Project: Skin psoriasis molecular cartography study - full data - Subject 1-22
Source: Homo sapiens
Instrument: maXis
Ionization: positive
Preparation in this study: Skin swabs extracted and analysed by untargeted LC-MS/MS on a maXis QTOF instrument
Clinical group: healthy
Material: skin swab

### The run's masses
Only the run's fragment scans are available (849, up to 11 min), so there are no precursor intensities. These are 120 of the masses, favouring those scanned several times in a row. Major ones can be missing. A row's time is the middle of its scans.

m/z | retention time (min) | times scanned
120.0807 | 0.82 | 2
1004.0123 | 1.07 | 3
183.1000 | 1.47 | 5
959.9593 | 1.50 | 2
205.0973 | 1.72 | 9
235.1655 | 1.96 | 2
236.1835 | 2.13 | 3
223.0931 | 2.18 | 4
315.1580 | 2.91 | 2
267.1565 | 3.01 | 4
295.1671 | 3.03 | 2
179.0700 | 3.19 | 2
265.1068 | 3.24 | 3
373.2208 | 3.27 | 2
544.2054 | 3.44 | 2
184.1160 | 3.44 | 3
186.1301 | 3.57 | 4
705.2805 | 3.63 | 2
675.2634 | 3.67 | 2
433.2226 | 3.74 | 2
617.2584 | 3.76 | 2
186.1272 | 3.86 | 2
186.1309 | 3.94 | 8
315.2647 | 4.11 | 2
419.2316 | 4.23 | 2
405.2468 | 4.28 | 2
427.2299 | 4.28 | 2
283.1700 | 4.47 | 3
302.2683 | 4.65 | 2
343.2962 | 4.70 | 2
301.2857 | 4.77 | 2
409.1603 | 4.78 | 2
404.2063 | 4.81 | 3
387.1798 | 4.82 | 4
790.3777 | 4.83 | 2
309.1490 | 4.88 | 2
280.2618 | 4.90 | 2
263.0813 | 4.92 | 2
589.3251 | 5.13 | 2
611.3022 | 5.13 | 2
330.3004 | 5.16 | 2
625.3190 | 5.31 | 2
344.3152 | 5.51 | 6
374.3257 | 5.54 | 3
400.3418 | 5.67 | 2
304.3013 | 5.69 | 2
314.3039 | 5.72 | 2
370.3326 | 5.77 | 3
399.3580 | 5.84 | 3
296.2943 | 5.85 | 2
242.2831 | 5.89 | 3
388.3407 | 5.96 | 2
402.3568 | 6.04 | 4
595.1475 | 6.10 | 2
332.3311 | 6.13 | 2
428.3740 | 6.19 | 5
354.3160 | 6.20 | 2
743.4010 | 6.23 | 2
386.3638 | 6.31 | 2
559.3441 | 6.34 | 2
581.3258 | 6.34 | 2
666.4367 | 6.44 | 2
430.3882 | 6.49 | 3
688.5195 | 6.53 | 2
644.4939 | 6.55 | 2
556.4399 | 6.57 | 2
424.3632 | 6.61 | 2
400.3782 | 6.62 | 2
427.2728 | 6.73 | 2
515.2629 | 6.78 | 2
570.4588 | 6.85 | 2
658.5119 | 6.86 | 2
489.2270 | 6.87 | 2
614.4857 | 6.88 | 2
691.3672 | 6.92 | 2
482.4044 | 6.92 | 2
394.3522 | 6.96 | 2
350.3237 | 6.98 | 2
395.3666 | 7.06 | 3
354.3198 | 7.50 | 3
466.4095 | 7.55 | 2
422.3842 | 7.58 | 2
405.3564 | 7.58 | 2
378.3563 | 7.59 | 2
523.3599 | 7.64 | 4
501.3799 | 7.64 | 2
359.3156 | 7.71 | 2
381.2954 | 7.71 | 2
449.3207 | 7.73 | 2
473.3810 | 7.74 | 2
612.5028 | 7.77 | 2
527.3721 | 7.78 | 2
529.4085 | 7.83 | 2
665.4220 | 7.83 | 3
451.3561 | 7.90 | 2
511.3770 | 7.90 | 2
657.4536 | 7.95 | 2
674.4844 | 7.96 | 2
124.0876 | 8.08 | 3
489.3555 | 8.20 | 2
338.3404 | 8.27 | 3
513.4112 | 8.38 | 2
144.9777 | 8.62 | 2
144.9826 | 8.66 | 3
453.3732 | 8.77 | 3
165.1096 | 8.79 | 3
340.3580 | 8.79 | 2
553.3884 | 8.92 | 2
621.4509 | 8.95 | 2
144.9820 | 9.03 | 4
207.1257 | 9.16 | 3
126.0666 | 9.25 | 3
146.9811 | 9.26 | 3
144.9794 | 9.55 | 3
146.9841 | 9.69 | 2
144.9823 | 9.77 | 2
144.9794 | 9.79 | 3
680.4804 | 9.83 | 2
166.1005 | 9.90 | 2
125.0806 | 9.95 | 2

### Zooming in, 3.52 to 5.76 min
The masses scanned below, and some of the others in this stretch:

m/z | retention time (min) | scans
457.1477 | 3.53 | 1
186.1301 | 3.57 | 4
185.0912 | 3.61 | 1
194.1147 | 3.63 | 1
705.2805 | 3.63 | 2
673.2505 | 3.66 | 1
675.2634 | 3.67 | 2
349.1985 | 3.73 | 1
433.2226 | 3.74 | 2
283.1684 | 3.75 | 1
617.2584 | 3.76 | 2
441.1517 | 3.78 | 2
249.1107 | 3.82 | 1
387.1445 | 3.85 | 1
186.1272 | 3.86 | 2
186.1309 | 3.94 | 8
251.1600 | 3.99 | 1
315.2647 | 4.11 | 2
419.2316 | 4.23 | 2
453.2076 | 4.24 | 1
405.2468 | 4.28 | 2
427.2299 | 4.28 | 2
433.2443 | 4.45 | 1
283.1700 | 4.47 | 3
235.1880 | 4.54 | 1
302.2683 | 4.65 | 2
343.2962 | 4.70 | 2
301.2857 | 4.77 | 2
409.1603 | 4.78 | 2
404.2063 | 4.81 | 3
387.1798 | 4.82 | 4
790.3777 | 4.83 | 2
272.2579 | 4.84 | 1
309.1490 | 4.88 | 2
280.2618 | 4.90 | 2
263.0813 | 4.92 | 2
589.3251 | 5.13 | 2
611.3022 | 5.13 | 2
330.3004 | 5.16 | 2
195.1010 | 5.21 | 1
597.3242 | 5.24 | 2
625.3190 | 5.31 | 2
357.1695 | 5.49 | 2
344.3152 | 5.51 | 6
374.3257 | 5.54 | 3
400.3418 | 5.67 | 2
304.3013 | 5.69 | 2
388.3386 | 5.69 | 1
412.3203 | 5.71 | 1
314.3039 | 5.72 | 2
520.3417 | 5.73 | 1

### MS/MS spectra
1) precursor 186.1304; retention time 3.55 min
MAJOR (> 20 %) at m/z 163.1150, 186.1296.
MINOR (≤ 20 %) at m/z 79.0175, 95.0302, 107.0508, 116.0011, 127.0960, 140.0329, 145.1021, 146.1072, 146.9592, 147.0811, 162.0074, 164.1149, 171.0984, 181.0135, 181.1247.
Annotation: Small ions: 145.1021 C11H13+.

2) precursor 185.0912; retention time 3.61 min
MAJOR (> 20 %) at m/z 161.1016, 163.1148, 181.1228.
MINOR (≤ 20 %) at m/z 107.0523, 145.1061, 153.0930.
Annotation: Tentative composition C8H13N2O3+. Some main peaks are unassigned, so the spectrum may be mixed.

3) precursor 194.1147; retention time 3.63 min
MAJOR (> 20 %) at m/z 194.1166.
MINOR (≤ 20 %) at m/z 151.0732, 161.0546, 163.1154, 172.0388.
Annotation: Tentative composition C9H17NNaO2+.

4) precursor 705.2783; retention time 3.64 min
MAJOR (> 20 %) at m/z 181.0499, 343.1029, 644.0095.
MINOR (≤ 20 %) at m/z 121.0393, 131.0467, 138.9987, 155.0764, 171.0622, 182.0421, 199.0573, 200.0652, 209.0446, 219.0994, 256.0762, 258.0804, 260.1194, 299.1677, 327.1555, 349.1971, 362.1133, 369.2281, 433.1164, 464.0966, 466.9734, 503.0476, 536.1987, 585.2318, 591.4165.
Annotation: C35H45O15+; most likely C35H44O15 as [M+H]+. No structure assigned. Likely class: Lignan glycosides. A better scan would help confirm this.
Annotated peaks:
- 585.2318 C31H37O11+
- 433.1164 C14H25O15+
- 369.2281 C20H33O6+
- 349.1971 C27H25+
- 343.1029 C15H19O9+
- 299.1677 C12H27O8+
- 209.0446 C10H9O5+
- 181.0499 C9H9O4+
Structure candidates for C35H44O15 [M+H]+, most likely first:
- COc1cc(CC(CO)C(CO)Cc2ccc(OC3OC(COC(=O)c4cc(OC)c(O)c(OC)c4)C(O)C(O)C3O)c(OC)c2)ccc1O (in silico), p=0.13
- none of these, p=0.87

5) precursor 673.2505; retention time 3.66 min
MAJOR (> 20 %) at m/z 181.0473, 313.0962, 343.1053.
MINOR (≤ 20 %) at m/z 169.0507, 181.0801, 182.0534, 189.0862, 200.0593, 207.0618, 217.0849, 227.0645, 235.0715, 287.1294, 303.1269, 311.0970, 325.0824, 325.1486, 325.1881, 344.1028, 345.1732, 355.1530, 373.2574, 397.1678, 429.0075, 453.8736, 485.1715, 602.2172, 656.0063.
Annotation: Tentative composition C34H41O14+. A better scan would help confirm this. Some main peaks are unassigned, so the spectrum may be mixed.

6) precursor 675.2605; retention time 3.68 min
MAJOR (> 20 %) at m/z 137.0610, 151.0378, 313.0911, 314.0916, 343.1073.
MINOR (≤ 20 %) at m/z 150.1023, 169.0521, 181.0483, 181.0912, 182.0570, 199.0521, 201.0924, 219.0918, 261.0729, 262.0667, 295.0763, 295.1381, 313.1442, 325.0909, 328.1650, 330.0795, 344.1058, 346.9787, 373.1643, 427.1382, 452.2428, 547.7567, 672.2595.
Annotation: [M+H]+ of C34H42O14; a weak lead is COc1cc(CC(CO)C(CO)Cc2ccc(OC3OC(COC(=O)c4ccc(O)c(OC)c4)C(O)C(O)C3O)c(OC)c2)ccc1O or something close to it. Likely class: Lignan glycosides. A better scan would help confirm this.
Annotated peaks:
- 427.1382 C23H23O8+
- 373.1643 C21H25O6+
- 325.0909 C15H17O8+
- 313.1442 C19H21O4+
- 313.0911 C14H17O8+
- 295.1381 C12H23O8+
- 295.0763 C21H11O2+
- 201.0924 C13H13O2+
- 181.0483 C9H9O4+
- 151.0378 C8H7O3+
Structure candidates for C34H42O14 [M+H]+, most likely first:
- COc1cc(CC(CO)C(CO)Cc2ccc(OC3OC(COC(=O)c4ccc(O)c(OC)c4)C(O)C(O)C3O)c(OC)c2)ccc1O, p=0.36
- none of these, p=0.64

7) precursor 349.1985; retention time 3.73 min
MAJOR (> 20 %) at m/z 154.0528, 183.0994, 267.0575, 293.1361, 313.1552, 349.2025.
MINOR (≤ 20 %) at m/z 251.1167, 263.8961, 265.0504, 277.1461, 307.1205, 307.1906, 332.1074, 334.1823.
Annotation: Tentative composition C20H29O5+. A better scan would help confirm this.

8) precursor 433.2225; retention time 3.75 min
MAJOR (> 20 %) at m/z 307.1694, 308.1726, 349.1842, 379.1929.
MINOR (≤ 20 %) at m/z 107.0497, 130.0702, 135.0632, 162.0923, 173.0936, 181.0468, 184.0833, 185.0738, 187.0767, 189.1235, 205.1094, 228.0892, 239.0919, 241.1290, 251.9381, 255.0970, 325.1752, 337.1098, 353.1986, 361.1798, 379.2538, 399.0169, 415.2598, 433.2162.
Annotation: C24H33O7+; most likely C24H32O7 as [M+H]+. No structure assigned. A better scan would help confirm this.
Annotated peaks:
- 379.1929 C24H27O4+ loss of 3 H2O
- 361.1798 C24H25O3+
- 307.1694 C21H23O2+
- 241.1290 C9H21O7+
- 239.0919 C12H15O5+
- 107.0497 C7H7O+
Structure candidates for C24H32O7 [M+H]+, most likely first:
- CCOC(=O)OC1(C(=O)CO)CCC2C3CCC4=CC(=O)C=CC4(C)C3C(O)CC21C, p=0.27
- CCOC(=O)OCC(=O)C1(O)CCC2C3CCC4=CC(=O)C=CC4(C)C3C(O)CC21C, p=0.08
- CCOC(=O)OC1(C(=O)OC)CCC2C3CCC4=CC(=O)C=CC4(C)C3C(O)CC21C, p=0.08
- COCC(=O)OCC(=O)C1(O)CCC2C3CCC4=CC(=O)C=CC4(C)C3C(O)CC21C, p=0.04
- none of these, p=0.53

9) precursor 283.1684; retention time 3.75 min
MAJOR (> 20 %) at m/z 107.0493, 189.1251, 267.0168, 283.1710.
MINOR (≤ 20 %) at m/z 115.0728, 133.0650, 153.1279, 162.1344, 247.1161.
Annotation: Tentative composition C19H23O2+.
Annotated peaks:
- 283.1710 C19H23O2+ (precursor)
- 153.1279 C10H17O+
- 133.0650 C9H9O+
- 107.0493 C7H7O+
Structure candidates for C19H22O2 [M+H]+, most likely first:
- 4-[1-(4-hydroxyphenyl)-3-methylcyclohexyl]phenol, CC1CCCC(c2ccc(O)cc2)(c2ccc(O)cc2)C1, p=0.17
- 4-[1-(4-hydroxyphenyl)-4-methylcyclohexyl]phenol, CC1CCC(c2ccc(O)cc2)(c2ccc(O)cc2)CC1, p=0.04
- none of these, p=0.79

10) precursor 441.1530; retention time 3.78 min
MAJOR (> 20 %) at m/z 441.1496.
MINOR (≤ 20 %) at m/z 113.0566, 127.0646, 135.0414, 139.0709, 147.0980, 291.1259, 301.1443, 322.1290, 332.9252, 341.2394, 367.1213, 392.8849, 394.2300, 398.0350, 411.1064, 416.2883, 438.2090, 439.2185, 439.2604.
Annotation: Tentative composition C22H26NaO8+. A better scan would help confirm this.

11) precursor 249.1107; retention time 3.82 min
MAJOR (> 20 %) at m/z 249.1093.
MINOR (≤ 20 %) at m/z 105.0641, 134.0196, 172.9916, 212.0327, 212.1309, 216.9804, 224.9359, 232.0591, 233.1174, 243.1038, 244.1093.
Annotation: Tentative composition C12H18NaO4+. A better scan would help confirm this.

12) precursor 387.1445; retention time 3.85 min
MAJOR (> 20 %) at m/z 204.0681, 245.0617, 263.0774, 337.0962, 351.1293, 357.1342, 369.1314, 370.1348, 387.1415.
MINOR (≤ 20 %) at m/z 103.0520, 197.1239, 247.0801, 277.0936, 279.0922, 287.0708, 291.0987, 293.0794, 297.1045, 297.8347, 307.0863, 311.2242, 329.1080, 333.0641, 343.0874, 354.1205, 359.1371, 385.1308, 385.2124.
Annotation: Tentative composition C21H23O7+. A better scan would help confirm this. Some main peaks are unassigned, so the spectrum may be mixed.

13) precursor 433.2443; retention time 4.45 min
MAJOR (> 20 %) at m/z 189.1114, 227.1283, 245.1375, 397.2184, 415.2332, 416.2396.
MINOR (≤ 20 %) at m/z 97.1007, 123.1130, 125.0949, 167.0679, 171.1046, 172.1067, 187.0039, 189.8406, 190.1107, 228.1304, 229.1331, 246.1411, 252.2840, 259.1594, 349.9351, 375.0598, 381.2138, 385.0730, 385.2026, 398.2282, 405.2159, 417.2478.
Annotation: Tentative composition C21H37O9+.
Annotated peaks:
- 415.2332 C21H35O8+ loss of H2O
- 381.2138 C17H33O9+ loss of C4H4
- 245.1375 C12H21O5+
- 227.1283 C12H19O4+
- 189.1114 C9H17O4+
- 125.0949 C8H13O+
- 97.1007 C7H13+

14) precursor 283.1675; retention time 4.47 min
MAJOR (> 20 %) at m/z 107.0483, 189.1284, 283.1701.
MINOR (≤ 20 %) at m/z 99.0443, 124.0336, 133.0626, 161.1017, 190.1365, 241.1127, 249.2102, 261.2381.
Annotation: Composition C19H23O2+; not identified further.
Annotated peaks:
- 283.1701 C19H23O2+ (precursor)
- 190.1365 C13H18O+•
- 189.1284 C13H17O+ loss of C6H6O
- 107.0483 C7H7O+
- 99.0443 C5H7O2+
Structure candidates for C19H24O3 [M+H-H2O]+, most likely first:
- Centrolobol, Oc1ccc(CCCCC(O)CCc2ccc(O)cc2)cc1, p=0.10
- none of these, p=0.90

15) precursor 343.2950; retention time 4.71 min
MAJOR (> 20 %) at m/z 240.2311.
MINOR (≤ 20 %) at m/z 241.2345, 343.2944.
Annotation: Composition C19H39N2O3+; not identified further. Likely class: Carboxylic acids and derivatives.
Annotated peaks:
- 343.2944 C19H39N2O3+ (precursor)
- 240.2311 C15H30NO+

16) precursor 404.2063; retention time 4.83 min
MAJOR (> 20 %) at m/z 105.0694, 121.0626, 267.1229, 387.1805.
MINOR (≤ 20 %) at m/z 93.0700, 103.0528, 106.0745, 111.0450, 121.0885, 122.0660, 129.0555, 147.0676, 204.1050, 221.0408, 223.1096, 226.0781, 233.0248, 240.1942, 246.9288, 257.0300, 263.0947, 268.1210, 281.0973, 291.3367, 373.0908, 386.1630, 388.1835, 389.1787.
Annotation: C22H30NO6+; most likely C22H26O6 as [M+NH4]+. No structure assigned.
Annotated peaks:
- 387.1805 C22H27O6+ loss of NH3
- 267.1229 C14H19O5+
- 129.0555 C6H9O3+
- 111.0450 C6H7O2+
- 105.0694 C8H9+
Structure candidates for C22H26O6 [M+NH4]+, most likely first:
- Cc1ccc(C2OC3COC(c4ccc(C)cc4)OC3C(C(O)CO)O2)cc1, p=0.47
- Cc1cccc(C2OC3COC(c4cccc(C)c4)OC3C(C(O)CO)O2)c1, p=0.06
- Cc1ccccc1C1OC2COC(c3ccccc3C)OC2C(C(O)CO)O1, p=0.05
- Cc1ccc(C2OCC(C3OC(c4ccc(C)cc4)OC3C(O)CO)O2)cc1, p=0.04
- none of these, p=0.38

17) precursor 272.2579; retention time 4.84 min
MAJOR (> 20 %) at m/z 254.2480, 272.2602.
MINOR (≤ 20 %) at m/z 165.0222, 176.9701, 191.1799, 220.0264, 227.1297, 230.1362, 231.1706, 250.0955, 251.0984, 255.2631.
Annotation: Composition C16H34NO2+; not identified further.
Annotated peaks:
- 272.2602 C16H34NO2+ (precursor)
- 254.2480 C16H32NO+ loss of H2O
- 191.1799 C14H23+

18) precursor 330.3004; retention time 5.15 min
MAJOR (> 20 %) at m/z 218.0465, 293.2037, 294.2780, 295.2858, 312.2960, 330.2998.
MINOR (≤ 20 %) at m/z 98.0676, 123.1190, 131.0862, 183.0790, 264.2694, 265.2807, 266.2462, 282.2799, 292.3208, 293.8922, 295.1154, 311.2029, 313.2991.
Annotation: Composition C19H40NO3+; not identified further.
Annotated peaks:
- 330.2998 C19H40NO3+ (precursor)
- 294.2780 C19H36NO+ loss of 2 H2O
- 282.2799 C18H36NO+ loss of CH4O2
- 266.2462 C17H32NO+
- 264.2694 C18H34N+
- 131.0862 C10H11+

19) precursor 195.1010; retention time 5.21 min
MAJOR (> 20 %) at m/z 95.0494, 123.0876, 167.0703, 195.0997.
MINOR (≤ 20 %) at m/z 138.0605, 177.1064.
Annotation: C11H15O3+; most likely C11H14O3 as [M+H]+. No structure assigned.
Annotated peaks:
- 195.0997 C11H15O3+ (precursor)
- 167.0703 C9H11O3+ loss of C2H4
- 95.0494 C6H7O+
Structure candidates for C11H14O3 [M+H]+, most likely first:
- Ethyl 4-ethoxybenzoate, CCOC(=O)c1ccc(OCC)cc1, p=0.47
- ethyl 3-ethoxybenzoate, CCOC(=O)c1cccc(OCC)c1, p=0.07
- 6-ethyl-4-hydroxy-5-methyl-3-prop-2-enylpyran-2-one, C=CCc1c(O)c(C)c(CC)oc1=O, p=0.06
- none of these, p=0.40

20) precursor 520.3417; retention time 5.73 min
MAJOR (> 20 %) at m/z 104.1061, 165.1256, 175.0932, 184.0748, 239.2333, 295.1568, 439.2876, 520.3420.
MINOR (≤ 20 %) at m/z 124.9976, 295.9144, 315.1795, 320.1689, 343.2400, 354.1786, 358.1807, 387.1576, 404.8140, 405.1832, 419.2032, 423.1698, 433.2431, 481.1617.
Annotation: Fragments are those of a lysophosphatidylcholine. Mass fits LPC 18:2, C26H50NO7P, as [M+H]+. The chain is known only by its carbons and double bonds.
Annotated peaks:
- 520.3420 C26H51NO7P+ (precursor)
- 439.2876 C24H42NO4P+•
- 343.2400 C19H36O3P+
- 184.0748 C12H10NO+
- 104.1061 C5H14NO+

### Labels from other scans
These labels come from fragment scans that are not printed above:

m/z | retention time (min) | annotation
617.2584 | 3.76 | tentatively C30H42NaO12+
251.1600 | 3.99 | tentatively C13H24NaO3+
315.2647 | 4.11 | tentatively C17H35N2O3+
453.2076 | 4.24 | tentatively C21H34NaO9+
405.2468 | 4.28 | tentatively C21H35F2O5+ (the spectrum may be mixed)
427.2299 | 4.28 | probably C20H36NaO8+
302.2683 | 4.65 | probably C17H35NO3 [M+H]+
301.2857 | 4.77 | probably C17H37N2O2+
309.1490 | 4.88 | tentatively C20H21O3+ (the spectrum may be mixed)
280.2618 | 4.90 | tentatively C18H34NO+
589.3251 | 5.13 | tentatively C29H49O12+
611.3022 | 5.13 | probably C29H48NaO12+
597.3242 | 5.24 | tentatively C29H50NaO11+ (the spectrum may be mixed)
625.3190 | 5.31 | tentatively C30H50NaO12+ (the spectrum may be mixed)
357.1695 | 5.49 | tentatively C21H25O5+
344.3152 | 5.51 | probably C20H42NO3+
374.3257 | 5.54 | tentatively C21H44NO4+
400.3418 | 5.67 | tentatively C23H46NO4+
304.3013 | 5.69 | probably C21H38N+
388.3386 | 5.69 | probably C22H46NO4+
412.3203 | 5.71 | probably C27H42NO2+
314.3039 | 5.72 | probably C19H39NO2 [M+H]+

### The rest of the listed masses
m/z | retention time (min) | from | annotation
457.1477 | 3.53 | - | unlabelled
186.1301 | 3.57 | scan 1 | unlabelled
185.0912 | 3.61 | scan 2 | tentatively C8H13N2O3+ (the spectrum may be mixed)
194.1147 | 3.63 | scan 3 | tentatively C9H17NNaO2+
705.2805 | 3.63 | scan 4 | probably C35H44O15 [M+H]+
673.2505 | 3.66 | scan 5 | tentatively C34H41O14+ (the spectrum may be mixed)
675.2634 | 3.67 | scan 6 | tentatively COc1cc(CC(CO)C(CO)Cc2ccc(OC3OC(COC(=O)c4ccc(O)c(OC)c4)C(O)C(O)C3O)c(OC)c2)ccc1O or an isomer, C34H42O14 [M+H]+
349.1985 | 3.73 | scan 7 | tentatively C20H29O5+
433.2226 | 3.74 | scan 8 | probably C24H32O7 [M+H]+
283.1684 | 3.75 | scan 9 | tentatively C19H23O2+
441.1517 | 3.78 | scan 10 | tentatively C22H26NaO8+
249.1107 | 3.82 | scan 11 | tentatively C12H18NaO4+
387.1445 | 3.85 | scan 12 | tentatively C21H23O7+ (the spectrum may be mixed)
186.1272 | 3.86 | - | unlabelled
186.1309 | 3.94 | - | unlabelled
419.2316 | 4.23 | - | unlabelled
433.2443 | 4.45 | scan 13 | tentatively C21H37O9+
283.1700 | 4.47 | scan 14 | C19H23O2+
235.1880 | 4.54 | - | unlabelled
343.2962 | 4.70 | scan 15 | C19H39N2O3+
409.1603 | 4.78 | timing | probably [M+Na]+ of the molecule that gives 404.2063 (C22H26O6)
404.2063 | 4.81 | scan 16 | probably C22H26O6 [M+NH4]+
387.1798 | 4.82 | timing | probably [M+H]+ of the molecule that gives 404.2063 (C22H26O6)
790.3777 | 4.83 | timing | probably [2M+NH4]+ of the molecule that gives 404.2063 (C22H26O6)
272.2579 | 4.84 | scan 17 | C16H34NO2+
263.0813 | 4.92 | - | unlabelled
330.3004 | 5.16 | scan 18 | C19H40NO3+
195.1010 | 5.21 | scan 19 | probably C11H14O3 [M+H]+
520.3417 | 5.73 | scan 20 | LPC 18:2, C26H50NO7P [M+H]+

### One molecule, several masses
- At 4.81 min, 4 masses probably come from one molecule, C22H26O6: 404.2063 [M+NH4]+, 387.1798 [M+H]+, 409.1603 [M+Na]+ and 790.3777 [2M+NH4]+.